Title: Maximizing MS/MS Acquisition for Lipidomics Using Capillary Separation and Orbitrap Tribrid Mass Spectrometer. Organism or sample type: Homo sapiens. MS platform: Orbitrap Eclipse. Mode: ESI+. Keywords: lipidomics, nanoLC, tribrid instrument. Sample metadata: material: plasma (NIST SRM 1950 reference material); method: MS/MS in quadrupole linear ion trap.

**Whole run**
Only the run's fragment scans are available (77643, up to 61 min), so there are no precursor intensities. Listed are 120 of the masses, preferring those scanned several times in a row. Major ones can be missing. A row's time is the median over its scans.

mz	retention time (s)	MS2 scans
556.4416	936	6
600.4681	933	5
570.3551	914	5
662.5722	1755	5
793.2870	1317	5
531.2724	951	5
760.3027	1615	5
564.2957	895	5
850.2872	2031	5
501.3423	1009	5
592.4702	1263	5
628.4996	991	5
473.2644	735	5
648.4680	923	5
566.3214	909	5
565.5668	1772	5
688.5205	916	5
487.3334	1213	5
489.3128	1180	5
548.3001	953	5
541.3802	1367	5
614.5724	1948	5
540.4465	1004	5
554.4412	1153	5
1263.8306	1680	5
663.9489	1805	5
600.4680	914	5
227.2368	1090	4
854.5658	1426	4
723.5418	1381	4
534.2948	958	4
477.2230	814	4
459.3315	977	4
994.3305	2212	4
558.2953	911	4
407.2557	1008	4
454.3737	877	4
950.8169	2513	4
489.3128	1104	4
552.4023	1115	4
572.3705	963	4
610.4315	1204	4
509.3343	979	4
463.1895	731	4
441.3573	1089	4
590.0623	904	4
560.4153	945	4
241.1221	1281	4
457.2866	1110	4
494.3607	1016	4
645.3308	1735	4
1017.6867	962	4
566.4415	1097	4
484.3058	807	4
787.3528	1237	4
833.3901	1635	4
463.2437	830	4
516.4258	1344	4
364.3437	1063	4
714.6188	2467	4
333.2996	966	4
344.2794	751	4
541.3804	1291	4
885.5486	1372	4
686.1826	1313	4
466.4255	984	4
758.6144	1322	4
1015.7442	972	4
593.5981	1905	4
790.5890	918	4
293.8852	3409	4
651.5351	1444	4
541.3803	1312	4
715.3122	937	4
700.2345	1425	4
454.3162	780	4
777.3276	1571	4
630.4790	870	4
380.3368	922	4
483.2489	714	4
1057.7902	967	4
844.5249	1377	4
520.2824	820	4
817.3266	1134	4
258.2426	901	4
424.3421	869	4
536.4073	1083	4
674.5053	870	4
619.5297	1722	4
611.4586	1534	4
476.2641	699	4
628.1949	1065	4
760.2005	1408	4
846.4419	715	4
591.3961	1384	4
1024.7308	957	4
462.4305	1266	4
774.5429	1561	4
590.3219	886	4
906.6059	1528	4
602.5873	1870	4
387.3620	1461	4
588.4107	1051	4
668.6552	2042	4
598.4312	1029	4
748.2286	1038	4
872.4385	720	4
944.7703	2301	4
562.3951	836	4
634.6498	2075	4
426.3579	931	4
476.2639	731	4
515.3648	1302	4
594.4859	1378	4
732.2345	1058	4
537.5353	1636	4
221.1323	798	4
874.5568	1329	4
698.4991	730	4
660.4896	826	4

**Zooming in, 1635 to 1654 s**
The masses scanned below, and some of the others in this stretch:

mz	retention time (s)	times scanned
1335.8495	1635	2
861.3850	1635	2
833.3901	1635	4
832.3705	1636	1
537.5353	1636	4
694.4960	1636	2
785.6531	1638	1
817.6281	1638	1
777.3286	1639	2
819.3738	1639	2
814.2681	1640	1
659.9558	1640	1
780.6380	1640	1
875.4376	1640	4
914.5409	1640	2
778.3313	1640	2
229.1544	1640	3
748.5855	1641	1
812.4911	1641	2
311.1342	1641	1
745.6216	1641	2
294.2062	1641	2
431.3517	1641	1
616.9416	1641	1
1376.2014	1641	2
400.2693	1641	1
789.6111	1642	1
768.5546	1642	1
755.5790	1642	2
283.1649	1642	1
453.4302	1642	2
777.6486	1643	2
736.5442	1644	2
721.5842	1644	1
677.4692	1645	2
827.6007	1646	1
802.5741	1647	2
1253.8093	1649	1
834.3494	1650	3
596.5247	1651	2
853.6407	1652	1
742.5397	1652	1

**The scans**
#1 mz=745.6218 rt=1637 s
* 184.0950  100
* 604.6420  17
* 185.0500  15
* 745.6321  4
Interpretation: Composition C42H86N2O6P+; not identified further. This scan alone may not settle the call.

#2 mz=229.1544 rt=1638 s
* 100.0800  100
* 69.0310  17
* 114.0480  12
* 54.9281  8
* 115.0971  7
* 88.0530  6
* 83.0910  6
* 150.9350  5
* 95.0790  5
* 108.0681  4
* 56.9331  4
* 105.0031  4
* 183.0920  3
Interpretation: Tentative composition C11H21N2O3+. This scan alone may not settle the call. Some main peaks are unassigned, so the spectrum may be mixed.

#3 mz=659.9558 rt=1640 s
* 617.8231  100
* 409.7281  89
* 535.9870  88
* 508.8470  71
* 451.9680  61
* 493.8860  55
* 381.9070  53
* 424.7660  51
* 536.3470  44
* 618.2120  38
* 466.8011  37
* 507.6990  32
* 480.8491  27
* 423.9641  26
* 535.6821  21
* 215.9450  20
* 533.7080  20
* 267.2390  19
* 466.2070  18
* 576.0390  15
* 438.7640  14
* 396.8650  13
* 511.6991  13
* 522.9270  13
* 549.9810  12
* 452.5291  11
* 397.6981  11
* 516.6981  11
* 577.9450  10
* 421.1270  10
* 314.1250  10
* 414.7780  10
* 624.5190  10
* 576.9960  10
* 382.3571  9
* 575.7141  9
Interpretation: Likely inorganic or metal-containing ion. Confidence 0.65.

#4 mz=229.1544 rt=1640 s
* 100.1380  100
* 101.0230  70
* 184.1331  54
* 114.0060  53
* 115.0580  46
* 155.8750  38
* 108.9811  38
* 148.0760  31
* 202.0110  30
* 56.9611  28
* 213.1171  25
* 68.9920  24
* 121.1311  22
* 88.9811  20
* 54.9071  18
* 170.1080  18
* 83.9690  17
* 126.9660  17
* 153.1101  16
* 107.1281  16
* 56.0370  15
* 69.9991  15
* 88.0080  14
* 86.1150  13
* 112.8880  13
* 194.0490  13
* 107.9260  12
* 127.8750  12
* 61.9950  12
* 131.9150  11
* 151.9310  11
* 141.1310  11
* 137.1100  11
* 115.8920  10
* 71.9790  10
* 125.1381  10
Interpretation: Tentative composition C11H21N2O3+. This scan alone may not settle the call. Some main peaks are unassigned, so the spectrum may be mixed.

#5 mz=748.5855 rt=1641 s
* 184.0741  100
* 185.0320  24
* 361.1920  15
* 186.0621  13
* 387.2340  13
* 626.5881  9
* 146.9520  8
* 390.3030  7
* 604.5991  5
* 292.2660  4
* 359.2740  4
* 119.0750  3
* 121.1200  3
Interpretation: Fragments are those of a phosphatidylcholine. Mass fits PC 33:0, C41H82NO8P, as [M+H]+. Only the total of carbons and double bonds is known.
Peak assignments: m/z 185.0320 C7H7NO5+• | m/z 361.1920 C21H30O3P+ | m/z 604.5991 C40H78NO2+ (CH5O6P lost)

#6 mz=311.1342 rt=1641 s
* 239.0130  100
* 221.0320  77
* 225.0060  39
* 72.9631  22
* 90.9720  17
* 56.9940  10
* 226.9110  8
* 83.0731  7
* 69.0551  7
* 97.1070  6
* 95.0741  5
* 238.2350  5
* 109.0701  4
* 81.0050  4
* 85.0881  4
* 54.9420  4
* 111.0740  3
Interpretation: Likely siloxane background ion. This scan alone may not settle the call. Confidence 0.93.

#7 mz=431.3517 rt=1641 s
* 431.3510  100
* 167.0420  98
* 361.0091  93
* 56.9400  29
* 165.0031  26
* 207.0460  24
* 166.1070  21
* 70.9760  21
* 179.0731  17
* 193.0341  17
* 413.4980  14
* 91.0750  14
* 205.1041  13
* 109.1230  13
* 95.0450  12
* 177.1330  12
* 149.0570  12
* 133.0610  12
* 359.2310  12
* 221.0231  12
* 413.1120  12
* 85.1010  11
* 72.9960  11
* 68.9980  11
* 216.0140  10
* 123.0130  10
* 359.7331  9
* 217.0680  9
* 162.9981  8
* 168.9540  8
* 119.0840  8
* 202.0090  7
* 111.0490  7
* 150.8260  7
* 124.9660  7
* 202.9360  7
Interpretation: Not annotated.

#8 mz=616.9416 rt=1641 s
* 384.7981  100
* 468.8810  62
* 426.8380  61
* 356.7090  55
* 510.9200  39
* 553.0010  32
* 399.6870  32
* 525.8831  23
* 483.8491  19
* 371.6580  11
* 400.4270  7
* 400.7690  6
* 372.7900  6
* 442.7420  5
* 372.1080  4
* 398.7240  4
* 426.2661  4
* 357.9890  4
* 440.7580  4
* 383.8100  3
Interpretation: Likely inorganic or metal-containing ion. Confidence 0.65.

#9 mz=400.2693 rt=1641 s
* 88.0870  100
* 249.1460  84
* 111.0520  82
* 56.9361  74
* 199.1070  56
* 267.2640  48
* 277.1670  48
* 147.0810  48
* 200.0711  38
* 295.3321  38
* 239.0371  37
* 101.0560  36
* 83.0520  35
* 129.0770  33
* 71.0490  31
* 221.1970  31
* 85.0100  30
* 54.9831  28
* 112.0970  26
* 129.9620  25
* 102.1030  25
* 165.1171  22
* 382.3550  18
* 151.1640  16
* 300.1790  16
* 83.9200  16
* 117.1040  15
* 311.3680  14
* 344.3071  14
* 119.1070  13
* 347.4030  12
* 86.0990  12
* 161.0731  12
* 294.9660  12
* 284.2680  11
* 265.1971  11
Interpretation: Tentative composition C21H38NO6+. Some main peaks are unassigned, so the spectrum may be mixed.

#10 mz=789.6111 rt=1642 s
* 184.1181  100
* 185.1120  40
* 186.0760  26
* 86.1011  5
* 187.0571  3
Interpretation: Tentative composition C43H86N2O8P+. Some main peaks are unassigned, so the spectrum may be mixed.

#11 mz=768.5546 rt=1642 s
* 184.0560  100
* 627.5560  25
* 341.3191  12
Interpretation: Tentative composition C43H79NO8P+.

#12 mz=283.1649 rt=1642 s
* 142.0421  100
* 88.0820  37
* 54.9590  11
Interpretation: Tentative composition C14H23N2O4+. This scan alone may not settle the call.

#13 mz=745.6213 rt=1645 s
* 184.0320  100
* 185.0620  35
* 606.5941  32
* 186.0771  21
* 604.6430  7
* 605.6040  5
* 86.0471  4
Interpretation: Tentative composition C42H86N2O6P+. This scan alone may not settle the call.

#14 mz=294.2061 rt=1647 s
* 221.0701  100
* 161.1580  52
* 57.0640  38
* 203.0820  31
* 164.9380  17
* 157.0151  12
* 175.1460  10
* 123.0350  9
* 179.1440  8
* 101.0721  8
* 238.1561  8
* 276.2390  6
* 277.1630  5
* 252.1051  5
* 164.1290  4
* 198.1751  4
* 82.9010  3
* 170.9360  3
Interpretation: Tentative composition C17H28NO3+. Some main peaks are unassigned, so the spectrum may be mixed.

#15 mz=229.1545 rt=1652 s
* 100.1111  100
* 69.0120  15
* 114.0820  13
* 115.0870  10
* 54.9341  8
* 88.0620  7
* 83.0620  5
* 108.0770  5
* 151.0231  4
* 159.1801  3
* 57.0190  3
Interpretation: Tentative composition C11H21N2O3+. Confidence 0.57.
Peak assignments: m/z 100.1111 C6H14N+ (C5H7NO3 lost) | m/z 115.0870 C5H11N2O+ (C6H10O2 lost)

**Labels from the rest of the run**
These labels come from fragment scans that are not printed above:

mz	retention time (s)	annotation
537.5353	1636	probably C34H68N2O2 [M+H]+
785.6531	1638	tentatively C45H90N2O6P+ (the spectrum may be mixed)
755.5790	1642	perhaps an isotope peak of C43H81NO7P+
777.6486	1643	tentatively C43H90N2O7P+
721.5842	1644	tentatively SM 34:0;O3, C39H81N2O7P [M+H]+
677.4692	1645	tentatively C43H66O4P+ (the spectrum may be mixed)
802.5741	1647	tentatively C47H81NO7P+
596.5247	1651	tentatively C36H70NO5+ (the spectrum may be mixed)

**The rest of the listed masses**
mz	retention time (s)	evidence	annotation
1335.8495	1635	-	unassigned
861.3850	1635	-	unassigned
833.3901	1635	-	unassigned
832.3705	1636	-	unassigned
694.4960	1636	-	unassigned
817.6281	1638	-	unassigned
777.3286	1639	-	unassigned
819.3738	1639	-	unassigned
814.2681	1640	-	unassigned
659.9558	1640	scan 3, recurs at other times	probably an inorganic or metal-containing ion (perhaps background, or a peak's tail)
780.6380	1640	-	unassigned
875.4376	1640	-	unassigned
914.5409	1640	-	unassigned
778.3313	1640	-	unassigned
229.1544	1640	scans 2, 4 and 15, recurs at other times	tentatively C11H21N2O3+ (the spectrum may be mixed) (perhaps background, or a peak's tail)
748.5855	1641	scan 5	PC 33:0, C41H82NO8P [M+H]+
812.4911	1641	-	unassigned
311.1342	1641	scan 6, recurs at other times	probably a siloxane background ion (perhaps background, or a peak's tail)
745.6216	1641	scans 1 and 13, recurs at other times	probably C42H86N2O6P+ (perhaps background, or a peak's tail)
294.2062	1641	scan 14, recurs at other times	tentatively C17H28NO3+ (the spectrum may be mixed) (perhaps background, or a peak's tail)
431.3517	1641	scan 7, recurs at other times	unassigned (perhaps background, or a peak's tail)
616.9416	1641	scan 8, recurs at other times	probably an inorganic or metal-containing ion (perhaps background, or a peak's tail)
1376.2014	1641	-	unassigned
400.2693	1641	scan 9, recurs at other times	tentatively C21H38NO6+ (the spectrum may be mixed) (perhaps background, or a peak's tail)
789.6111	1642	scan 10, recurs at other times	tentatively C43H86N2O8P+ (the spectrum may be mixed) (perhaps background, or a peak's tail)
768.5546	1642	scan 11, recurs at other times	tentatively C43H79NO8P+ (perhaps background, or a peak's tail)
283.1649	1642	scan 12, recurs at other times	tentatively C14H23N2O4+ (perhaps background, or a peak's tail)
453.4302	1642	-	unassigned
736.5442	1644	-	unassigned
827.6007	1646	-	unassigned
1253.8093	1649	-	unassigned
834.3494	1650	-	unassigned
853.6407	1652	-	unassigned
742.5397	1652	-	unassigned